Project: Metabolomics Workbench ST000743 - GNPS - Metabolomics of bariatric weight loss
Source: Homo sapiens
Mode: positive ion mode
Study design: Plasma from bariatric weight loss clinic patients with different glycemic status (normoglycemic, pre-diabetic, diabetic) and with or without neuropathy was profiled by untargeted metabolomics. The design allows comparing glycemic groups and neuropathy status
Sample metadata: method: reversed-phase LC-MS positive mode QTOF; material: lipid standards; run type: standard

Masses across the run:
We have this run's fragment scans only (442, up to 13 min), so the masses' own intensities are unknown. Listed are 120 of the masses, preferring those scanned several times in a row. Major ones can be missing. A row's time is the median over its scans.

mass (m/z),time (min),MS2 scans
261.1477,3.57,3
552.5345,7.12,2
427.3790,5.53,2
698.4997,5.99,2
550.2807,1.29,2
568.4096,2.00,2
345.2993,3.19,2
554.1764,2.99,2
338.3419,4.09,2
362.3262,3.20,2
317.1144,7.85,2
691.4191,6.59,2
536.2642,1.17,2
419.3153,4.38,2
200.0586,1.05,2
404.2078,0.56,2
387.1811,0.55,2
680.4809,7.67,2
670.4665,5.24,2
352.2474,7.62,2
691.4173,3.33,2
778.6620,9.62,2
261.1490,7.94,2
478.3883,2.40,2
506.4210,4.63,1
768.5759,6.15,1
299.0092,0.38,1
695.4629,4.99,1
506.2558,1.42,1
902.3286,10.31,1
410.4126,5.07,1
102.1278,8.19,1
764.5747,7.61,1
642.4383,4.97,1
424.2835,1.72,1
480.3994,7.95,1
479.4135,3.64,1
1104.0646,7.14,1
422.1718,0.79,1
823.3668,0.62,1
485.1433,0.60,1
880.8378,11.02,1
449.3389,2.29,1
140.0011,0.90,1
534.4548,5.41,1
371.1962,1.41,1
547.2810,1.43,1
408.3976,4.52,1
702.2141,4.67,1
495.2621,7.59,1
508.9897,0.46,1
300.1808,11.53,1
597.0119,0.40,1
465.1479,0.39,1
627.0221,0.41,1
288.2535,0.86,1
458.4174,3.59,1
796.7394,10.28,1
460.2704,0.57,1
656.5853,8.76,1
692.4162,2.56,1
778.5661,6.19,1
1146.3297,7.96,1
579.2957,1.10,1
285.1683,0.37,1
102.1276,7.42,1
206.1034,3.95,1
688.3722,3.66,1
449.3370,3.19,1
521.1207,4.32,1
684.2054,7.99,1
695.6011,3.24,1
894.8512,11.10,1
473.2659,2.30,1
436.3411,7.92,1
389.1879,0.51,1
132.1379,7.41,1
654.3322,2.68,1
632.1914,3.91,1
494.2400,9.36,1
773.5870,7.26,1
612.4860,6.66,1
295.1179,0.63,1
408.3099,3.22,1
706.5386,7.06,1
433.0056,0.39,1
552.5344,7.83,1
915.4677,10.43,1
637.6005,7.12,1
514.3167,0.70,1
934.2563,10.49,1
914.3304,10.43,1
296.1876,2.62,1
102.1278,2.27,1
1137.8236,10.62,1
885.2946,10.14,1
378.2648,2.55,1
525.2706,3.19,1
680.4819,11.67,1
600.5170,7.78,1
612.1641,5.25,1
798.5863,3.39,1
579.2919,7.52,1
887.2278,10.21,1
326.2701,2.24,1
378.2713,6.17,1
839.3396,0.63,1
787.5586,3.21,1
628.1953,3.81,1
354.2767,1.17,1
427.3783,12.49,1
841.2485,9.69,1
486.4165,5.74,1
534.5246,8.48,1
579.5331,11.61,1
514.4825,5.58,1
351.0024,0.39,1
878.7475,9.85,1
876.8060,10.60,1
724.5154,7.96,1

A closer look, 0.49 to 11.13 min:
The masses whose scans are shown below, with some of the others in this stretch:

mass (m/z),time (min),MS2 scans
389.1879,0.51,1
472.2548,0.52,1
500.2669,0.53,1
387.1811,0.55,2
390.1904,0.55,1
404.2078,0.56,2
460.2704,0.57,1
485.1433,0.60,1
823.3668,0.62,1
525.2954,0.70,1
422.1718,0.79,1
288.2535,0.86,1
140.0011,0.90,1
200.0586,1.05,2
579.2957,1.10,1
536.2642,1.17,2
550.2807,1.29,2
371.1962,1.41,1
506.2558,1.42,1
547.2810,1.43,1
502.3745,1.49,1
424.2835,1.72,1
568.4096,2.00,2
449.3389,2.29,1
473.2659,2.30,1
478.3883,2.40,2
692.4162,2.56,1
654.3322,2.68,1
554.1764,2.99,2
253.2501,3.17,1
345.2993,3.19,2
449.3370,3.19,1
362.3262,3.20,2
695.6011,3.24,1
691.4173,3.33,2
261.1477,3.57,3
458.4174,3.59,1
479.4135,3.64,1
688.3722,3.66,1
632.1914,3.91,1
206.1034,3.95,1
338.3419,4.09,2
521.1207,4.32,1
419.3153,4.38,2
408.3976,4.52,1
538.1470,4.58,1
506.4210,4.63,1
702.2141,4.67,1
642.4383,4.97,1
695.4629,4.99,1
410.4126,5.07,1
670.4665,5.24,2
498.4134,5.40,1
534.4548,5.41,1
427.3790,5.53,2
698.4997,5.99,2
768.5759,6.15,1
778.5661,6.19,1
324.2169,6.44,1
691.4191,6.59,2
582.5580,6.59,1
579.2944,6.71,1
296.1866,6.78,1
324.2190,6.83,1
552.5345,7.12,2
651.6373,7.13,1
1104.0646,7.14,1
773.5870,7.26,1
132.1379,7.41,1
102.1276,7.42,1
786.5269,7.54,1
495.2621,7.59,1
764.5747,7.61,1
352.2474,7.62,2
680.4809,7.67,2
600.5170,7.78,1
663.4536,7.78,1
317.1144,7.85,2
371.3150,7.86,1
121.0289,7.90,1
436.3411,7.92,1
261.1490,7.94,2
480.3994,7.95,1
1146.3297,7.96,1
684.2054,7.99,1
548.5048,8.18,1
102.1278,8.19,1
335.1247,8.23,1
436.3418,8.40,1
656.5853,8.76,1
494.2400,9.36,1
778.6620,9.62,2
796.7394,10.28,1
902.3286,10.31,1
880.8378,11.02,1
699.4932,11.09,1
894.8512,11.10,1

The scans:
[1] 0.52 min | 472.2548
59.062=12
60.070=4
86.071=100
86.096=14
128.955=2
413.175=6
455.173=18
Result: Fragments with one fitting formula: 86.096 C5H12N+. Ranked ion formulas (unconfirmed): C23H38NO9+, score 0.20.

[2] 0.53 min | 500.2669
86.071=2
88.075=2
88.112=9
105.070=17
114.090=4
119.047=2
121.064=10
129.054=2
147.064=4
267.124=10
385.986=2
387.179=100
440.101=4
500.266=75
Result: Fragments with one fitting formula: 105.070 C8H9+, 88.112 C5H14N+.

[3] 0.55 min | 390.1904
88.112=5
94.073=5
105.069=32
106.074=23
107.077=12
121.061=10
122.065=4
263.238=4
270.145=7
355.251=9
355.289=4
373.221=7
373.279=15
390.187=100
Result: Fragments with one fitting formula: 105.069 C8H9+, 88.112 C5H14N+.

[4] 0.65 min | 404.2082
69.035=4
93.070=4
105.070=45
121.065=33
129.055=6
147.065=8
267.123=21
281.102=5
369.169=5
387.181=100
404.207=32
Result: C22H30NO6+; most likely C22H26O6 as [M+NH4]+. No structure assigned. Estimated probability 0.99.
Ranked candidates for C22H26O6 [M+NH4]+: 0.47 Cc1ccc(C2OC3COC(c4ccc(C)cc4)OC3C(C(O)CO)O2)cc1 | 0.06 Cc1cccc(C2OC3COC(c4cccc(C)c4)OC3C(C(O)CO)O2)c1 | 0.05 Cc1ccccc1C1OC2COC(c3ccccc3C)OC2C(C(O)CO)O1 | 0.04 Cc1ccc(C2OCC(C3OC(c4ccc(C)cc4)OC3C(O)CO)O2)cc1 | 0.38 something else
Peak assignments: 404.207 C22H30NO6+ (precursor) | 387.181 C22H27O6+ | 369.169 C22H25O5+ | 281.102 C14H17O6+ | 267.123 C14H19O5+ | 147.065 C6H11O4+ | 129.055 C6H9O3+ | 121.065 C8H9O+ | 105.070 C8H9+ | 93.070 C7H9+

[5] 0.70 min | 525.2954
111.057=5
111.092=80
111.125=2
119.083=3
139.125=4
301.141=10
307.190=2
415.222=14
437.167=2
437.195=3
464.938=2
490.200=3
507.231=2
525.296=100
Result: Fragments with one fitting formula: 111.092 C6H11N2+. Ranked ion formulas (unconfirmed): C30H41N2O6+, score 0.09.

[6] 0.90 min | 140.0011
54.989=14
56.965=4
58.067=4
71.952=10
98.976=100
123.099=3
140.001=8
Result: Likely inorganic or metal-containing ion. Estimated probability 0.80.

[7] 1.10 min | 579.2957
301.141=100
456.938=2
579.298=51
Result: Ranked ion formulas (unconfirmed): C34H43O8+, score 0.09.

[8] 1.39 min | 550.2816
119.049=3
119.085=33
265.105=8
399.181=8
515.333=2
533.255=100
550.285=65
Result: Neutral losses: NH3 to 533.255. Fragments with one fitting formula: 119.085 C9H11+. Ranked ion formulas (unconfirmed): C27H45NNaO7S+, score 0.18.

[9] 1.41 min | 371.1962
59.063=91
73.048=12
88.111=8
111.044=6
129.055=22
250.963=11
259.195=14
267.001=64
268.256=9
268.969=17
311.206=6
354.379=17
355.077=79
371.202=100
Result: Fragments with one fitting formula: 129.055 C6H9O3+, 111.044 C6H7O2+.

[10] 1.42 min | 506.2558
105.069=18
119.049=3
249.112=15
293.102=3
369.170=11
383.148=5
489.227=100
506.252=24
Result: Tentative composition C30H36NO6+. Estimated probability 0.57.
Peak assignments: 506.252 C30H36NO6+ (precursor) | 489.227 C30H33O6+ | 383.148 C22H23O6+ | 369.170 C22H25O5+ | 249.112 C14H17O4+ | 105.069 C8H9+

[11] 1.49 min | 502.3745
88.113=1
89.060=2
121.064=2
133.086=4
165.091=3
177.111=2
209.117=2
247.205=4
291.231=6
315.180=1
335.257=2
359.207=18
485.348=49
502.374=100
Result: C27H52NO7+; most likely C27H48O7 as [M+NH4]+. No structure assigned. Estimated probability 0.90. Likely class: Benzene and substituted derivatives.
Ranked candidates for C27H48O7 [M+NH4]+: 0.13 CCCCCCC(C)(C)c1ccc(OCCOCCOCCOCCOCCOCCO)cc1 | 0.12 CCCCCCCCCc1ccc(OCCOCCOCCOCCOCCOCCO)cc1 | 0.75 something else
Peak assignments: 502.374 C27H52NO7+ (precursor) | 485.348 C27H49O7+ | 359.207 C18H31O7+ | 247.205 C17H27O+ | 165.091 C10H13O2+ | 121.064 C8H9O+

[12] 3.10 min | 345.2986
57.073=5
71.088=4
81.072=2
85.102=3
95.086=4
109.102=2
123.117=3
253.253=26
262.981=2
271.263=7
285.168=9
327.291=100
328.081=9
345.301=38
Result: A weak lead: MG 17:0, C20H40O4, [M+H]+. Estimated probability 0.62.
Peak assignments: 345.301 C20H41O4+ (precursor) | 327.291 C20H39O3+ | 271.263 C17H35O2+ | 253.253 C17H33O+ | 95.086 C7H11+

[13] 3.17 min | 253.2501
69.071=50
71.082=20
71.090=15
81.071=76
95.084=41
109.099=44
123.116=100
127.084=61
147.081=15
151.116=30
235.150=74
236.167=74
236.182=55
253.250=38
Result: Fragments with one fitting formula: 123.116 C9H15+.

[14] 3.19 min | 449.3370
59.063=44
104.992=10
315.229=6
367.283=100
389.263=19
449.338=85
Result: The ion is C26H45N2O4+. This ion alone may not settle the call. Estimated probability 0.93.
Peak assignments: 449.338 C26H45N2O4+ (precursor) | 367.283 C22H39O4+ | 315.229 C16H31N2O4+

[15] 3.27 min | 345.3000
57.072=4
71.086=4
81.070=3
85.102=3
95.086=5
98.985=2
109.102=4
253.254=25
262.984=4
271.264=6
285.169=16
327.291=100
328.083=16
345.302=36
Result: The ion is C20H41O4+. Estimated probability 1.00. Likely class: Glycerolipids.
Peak assignments: 345.302 C20H41O4+ (precursor) | 327.291 C20H39O3+ | 271.264 C17H35O2+ | 253.254 C17H33O+ | 95.086 C7H11+

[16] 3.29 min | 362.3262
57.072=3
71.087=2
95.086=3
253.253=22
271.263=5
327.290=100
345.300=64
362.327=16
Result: Comes out with scan 12, and together they fit one molecule, C20H40O4, as [M+H]+ there and [M+NH4]+ here. Likely the lipid MG 17:0 (C20H40O4, [M+NH4]+). Estimated probability 0.83.
Peak assignments: 362.327 C20H44NO4+ (precursor) | 345.300 C20H41O4+ | 327.290 C20H39O3+ | 271.263 C17H35O2+ | 253.253 C17H33O+

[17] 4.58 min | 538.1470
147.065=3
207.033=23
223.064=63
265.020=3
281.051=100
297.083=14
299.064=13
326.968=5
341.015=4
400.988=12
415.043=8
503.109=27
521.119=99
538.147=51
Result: Neutral losses: NH3 to 521.119, H2O + NH3 to 503.109.

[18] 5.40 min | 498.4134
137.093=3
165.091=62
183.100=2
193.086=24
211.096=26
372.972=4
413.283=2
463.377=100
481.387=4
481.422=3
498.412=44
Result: C29H56NO5+; most likely C29H52O5 as [M+NH4]+. No structure assigned. Estimated probability 0.98.
Peak assignments: 498.412 C29H56NO5+ (precursor) | 463.377 C29H51O4+ | 211.096 C11H15O4+ | 193.086 C11H13O3+ | 165.091 C10H13O2+

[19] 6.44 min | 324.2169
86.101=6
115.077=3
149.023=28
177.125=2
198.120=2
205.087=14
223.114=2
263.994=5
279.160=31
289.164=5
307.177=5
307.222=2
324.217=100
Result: Tentative composition C18H30NO4+. The call may need more than this one scan. Estimated probability 0.80.
Ranked candidates for C18H26O4 [M+NH4]+: 0.28 Dipentyl phthalate, CCCCCOC(=O)c1ccccc1C(=O)OCCCCC | 0.72 something else
Peak assignments: 324.217 C18H30NO4+ (precursor) | 279.160 C16H23O4+ | 149.023 C8H5O3+

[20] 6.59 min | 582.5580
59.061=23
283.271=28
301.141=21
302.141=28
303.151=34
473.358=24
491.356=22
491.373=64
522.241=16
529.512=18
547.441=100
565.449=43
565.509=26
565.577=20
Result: Fragments with one fitting formula: 59.061 C2H7N2+.

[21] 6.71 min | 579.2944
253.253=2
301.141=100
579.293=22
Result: [2M+Na]+ of C16H22O4; probably Dibutyl phthalate, CCCCOC(=O)c1ccccc1C(=O)OCCCC or a near isomer. Estimated probability 0.81. Likely class: Benzene and substituted derivatives. This ion alone may not settle the call.

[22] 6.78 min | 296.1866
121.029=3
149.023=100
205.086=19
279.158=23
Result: Appears at about the same time as scan 21, and together they fit one molecule, C16H22O4, as [2M+Na]+ there and [M+NH4]+ here. [M+NH4]+ of C16H22O4; probably Dibutyl phthalate, CCCCOC(=O)c1ccccc1C(=O)OCCCC or a near isomer. Estimated probability 0.90. Likely class: Benzene and substituted derivatives.
Ranked candidates for C16H22O4 [M+NH4]+: 0.45 Dibutyl phthalate, CCCCOC(=O)c1ccccc1C(=O)OCCCC | 0.03 Diisobutyl phthalate, CC(C)COC(=O)c1ccccc1C(=O)OCC(C)C | 0.52 something else
Peak assignments: 279.158 C16H23O4+ | 149.023 C8H5O3+

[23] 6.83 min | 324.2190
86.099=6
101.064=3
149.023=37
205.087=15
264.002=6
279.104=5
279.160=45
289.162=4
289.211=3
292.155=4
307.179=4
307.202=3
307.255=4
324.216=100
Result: Neutral losses: C2H7N to 279.160. Ranked ion formulas (unconfirmed): C18H30NO4+, score 0.10.

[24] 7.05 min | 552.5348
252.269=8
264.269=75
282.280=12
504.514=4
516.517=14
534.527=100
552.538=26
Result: [M+H]+ of Cer 18:1;O2/17:0, C35H69NO3 (rule-based lipid annotation).
Peak assignments: 552.538 C35H70NO3+ (precursor) | 534.527 C35H68NO2+ | 504.514 C34H66NO+ | 282.280 C18H36NO+ | 264.269 C18H34N+ | 252.269 C17H34N+

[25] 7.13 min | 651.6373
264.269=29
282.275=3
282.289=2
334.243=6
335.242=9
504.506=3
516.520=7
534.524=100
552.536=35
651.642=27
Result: [M+NH4]+ of Cer 41:2;O2, C41H79NO3. Estimated probability 0.91.
Peak assignments: 651.642 C41H83N2O3+ (precursor) | 552.536 C35H70NO3+ | 534.524 C35H68NO2+ | 264.269 C18H34N+

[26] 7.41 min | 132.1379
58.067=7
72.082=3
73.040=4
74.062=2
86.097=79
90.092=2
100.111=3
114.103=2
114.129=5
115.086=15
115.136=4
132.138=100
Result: C7H18NO+; most likely C7H17NO as [M+H]+. No structure assigned. Estimated probability 0.92. Likely class: Organonitrogen compounds.
Peak assignments: 132.138 C7H18NO+ (precursor) | 86.097 C5H12N+

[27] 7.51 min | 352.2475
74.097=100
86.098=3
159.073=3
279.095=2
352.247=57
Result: The ion is C20H34NO4+. Estimated probability 0.95.
Peak assignments: 352.247 C20H34NO4+ (precursor) | 74.097 C4H12N+

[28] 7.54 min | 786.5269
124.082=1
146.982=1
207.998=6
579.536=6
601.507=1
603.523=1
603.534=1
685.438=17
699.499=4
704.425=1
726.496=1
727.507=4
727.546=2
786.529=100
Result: C40H78NNaO10P+; most likely C40H78NO10P as [M+Na]+. No structure assigned. Estimated probability 0.84. Likely class: Glycerophospholipids.
Peak assignments: 786.529 C40H78NNaO10P+ (precursor) | 685.438 C35H67NaO9P+ | 579.536 C37H71O4+ | 207.998 C3H8NNaO6P+ | 146.982 C2H5NaO4P+

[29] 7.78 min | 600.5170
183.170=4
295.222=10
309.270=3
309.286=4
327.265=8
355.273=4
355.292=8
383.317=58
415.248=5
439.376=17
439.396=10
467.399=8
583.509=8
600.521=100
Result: triacylglycerol; TG 32:0; C35H66O6; [M+NH4]+. Only the total of carbons and double bonds is known.
Peak assignments: 600.521 C35H70NO6+ (precursor) | 439.376 C27H51O4+ | 383.317 C23H43O4+

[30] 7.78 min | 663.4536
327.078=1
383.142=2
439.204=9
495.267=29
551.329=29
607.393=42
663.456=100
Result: [M+H]+ of Tris(2,4-di-tert-butylphenyl)phosphate (C42H63O4P); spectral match. CC(C)(C)c1ccc(OP(=O)(Oc2ccc(C(C)(C)C)cc2C(C)(C)C)Oc2ccc(C(C)(C)C)cc2C(C)(C)C)c(C(C)(C)C)c1. Compound class: Organic acids and derivatives / Organic phosphoric acids and derivatives.
Peak assignments: 663.456 C42H64O4P+ (precursor) | 607.393 C38H56O4P+ | 551.329 C34H48O4P+ | 495.267 C30H40O4P+ | 439.204 C26H32O4P+ | 383.142 C22H24O4P+

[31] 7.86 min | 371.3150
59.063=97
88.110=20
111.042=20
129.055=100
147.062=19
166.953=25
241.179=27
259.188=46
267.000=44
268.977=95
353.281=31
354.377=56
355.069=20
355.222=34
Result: Unassigned.

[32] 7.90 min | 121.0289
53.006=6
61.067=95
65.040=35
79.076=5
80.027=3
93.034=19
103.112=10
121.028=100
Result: The ion is C7H5O2+.

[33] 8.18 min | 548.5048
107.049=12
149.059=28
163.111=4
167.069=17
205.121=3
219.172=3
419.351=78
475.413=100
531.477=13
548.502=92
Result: The ion is C35H66NO3+. Estimated probability 1.00. Likely class: Fatty Acyls.
Peak assignments: 548.502 C35H66NO3+ (precursor) | 531.477 C35H63O3+ | 475.413 C31H55O3+ | 419.351 C27H47O3+ | 167.069 C9H11O3+ | 163.111 C11H15O+ | 149.059 C9H9O2+ | 107.049 C7H7O+

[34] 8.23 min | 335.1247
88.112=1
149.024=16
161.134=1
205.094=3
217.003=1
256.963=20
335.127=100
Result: The ion is C19H20NaO4+. This ion alone may not settle the call.

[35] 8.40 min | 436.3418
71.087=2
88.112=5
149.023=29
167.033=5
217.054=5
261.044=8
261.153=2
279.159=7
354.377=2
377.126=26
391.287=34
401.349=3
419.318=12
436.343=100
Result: Tentative composition C26H46NO4+. The call may need more than this one scan.

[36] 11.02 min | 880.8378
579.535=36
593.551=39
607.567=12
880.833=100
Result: C55H110NO6+; most likely C55H106O6 as [M+NH4]+. No structure assigned. Estimated probability 1.00. Likely class: Glycerolipids.
Peak assignments: 880.833 C55H110NO6+ (precursor) | 607.567 C39H75O4+ | 593.551 C38H73O4+ | 579.535 C37H71O4+

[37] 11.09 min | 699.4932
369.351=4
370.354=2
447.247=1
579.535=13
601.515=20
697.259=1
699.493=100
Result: C37H73NaO8P+; most likely C37H73O8P as [M+Na]+. No structure assigned. Estimated probability 0.98. Likely class: Glycerophospholipids.
Peak assignments: 699.493 C37H73NaO8P+ (precursor) | 601.515 C37H70NaO4+ | 579.535 C35H72NaO4+

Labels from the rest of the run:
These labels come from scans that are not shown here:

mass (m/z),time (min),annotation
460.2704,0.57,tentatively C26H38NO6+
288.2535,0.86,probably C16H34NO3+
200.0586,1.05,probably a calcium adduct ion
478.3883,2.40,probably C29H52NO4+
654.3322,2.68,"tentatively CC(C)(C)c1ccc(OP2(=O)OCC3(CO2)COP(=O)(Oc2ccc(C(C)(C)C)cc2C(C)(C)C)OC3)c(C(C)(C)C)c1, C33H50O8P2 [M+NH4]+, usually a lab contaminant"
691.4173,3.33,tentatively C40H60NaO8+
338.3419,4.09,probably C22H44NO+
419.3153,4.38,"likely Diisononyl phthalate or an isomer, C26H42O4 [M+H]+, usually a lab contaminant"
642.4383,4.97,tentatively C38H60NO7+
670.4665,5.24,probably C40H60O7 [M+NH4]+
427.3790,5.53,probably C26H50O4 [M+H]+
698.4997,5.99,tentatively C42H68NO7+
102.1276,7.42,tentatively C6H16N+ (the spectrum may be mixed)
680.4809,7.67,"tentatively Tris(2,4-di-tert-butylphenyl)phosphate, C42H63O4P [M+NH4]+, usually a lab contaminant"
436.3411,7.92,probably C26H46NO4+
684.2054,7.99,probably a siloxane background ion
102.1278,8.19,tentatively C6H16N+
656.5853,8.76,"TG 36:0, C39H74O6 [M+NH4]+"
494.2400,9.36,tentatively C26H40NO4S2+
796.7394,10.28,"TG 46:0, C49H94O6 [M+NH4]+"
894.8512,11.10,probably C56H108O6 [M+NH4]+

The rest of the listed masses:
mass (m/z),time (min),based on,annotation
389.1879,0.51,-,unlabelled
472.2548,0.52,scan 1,unlabelled
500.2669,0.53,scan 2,unlabelled
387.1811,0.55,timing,probably [M+H]+ of the molecule that gives 404.2078 (C22H26O6)
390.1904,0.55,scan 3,unlabelled
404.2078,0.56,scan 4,probably C22H26O6 [M+NH4]+
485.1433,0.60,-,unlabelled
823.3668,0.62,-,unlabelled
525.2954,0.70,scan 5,unlabelled
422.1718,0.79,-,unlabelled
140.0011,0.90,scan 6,probably an inorganic or metal-containing ion
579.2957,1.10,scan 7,unlabelled
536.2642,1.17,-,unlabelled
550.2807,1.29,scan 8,unlabelled
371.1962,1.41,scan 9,unlabelled
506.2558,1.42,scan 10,tentatively C30H36NO6+
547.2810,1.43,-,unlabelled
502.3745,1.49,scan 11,probably C27H48O7 [M+NH4]+
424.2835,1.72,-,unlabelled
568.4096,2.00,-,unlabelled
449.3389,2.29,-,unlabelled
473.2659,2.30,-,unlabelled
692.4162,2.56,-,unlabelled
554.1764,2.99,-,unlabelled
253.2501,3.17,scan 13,unlabelled
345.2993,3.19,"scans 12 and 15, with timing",probably [M+H]+ of the molecule that gives 362.3262 (likely MG 17:0)
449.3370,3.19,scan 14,probably C26H45N2O4+
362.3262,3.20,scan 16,"likely MG 17:0, C20H40O4 [M+NH4]+"
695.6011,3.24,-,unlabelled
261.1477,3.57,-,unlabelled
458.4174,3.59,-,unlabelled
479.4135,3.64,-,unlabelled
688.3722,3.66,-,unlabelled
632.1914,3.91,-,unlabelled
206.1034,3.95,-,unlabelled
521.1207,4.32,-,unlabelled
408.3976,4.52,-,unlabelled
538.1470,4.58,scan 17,unlabelled
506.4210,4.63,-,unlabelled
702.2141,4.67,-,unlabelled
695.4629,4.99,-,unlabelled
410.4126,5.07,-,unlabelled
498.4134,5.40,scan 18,probably C29H52O5 [M+NH4]+
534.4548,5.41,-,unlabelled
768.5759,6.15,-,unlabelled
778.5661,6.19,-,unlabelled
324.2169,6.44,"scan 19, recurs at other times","tentatively C18H30NO4+ (perhaps background, or a peak's tail)"
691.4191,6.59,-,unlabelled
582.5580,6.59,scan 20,unlabelled
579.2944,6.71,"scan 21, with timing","probably [2M+Na]+ of the molecule that gives 296.1866 (likely Dibutyl phthalate or an isomer), usually a lab contaminant"
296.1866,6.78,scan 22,"likely Dibutyl phthalate or an isomer, C16H22O4 [M+NH4]+, usually a lab contaminant"
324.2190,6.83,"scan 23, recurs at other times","unlabelled (perhaps background, or a peak's tail)"
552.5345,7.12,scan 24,"Cer 18:1;O2/17:0, C35H69NO3 [M+H]+"
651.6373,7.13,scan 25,"Cer 41:2;O2, C41H79NO3 [M+NH4]+"
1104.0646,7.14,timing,probably [2M+H]+ of the molecule that gives 552.5345 (Cer 18:1;O2/17:0)
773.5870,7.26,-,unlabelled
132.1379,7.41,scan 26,probably C7H17NO [M+H]+
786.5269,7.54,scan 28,probably C40H78NO10P [M+Na]+
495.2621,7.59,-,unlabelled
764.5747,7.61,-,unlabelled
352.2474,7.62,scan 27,C20H34NO4+
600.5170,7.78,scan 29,"TG 32:0, C35H66O6 [M+NH4]+"
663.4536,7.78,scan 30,"putatively Tris(2,4-di-tert-butylphenyl)phosphate, C42H63O4P [M+H]+, usually a lab contaminant"
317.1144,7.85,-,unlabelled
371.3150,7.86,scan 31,unlabelled
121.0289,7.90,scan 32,probably C7H5O2+
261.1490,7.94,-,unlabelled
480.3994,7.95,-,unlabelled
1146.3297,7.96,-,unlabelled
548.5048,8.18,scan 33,C35H66NO3+
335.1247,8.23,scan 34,probably C19H20NaO4+
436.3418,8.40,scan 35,tentatively C26H46NO4+
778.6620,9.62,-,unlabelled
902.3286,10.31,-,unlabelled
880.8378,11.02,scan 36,probably C55H106O6 [M+NH4]+
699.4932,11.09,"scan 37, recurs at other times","probably C37H73O8P [M+Na]+ (perhaps background, or a peak's tail)"

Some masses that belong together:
- At 0.56 min, 2 masses probably come from one molecule, C22H26O6: 404.2078 [M+NH4]+ and 387.1811 [M+H]+.
- At 3.20 min, 2 masses probably come from one molecule, likely MG 17:0 (C20H40O4): 362.3262 [M+NH4]+ and 345.2993 [M+H]+.
- At 6.78 min, 2 masses probably come from one molecule, likely Dibutyl phthalate or an isomer (C16H22O4), usually a lab contaminant: 296.1866 [M+NH4]+ and 579.2944 [2M+Na]+.
- At 7.12 min, 2 masses probably come from one molecule, Cer 18:1;O2/17:0 (C35H69NO3): 552.5345 [M+H]+ and 1104.0646 [2M+H]+.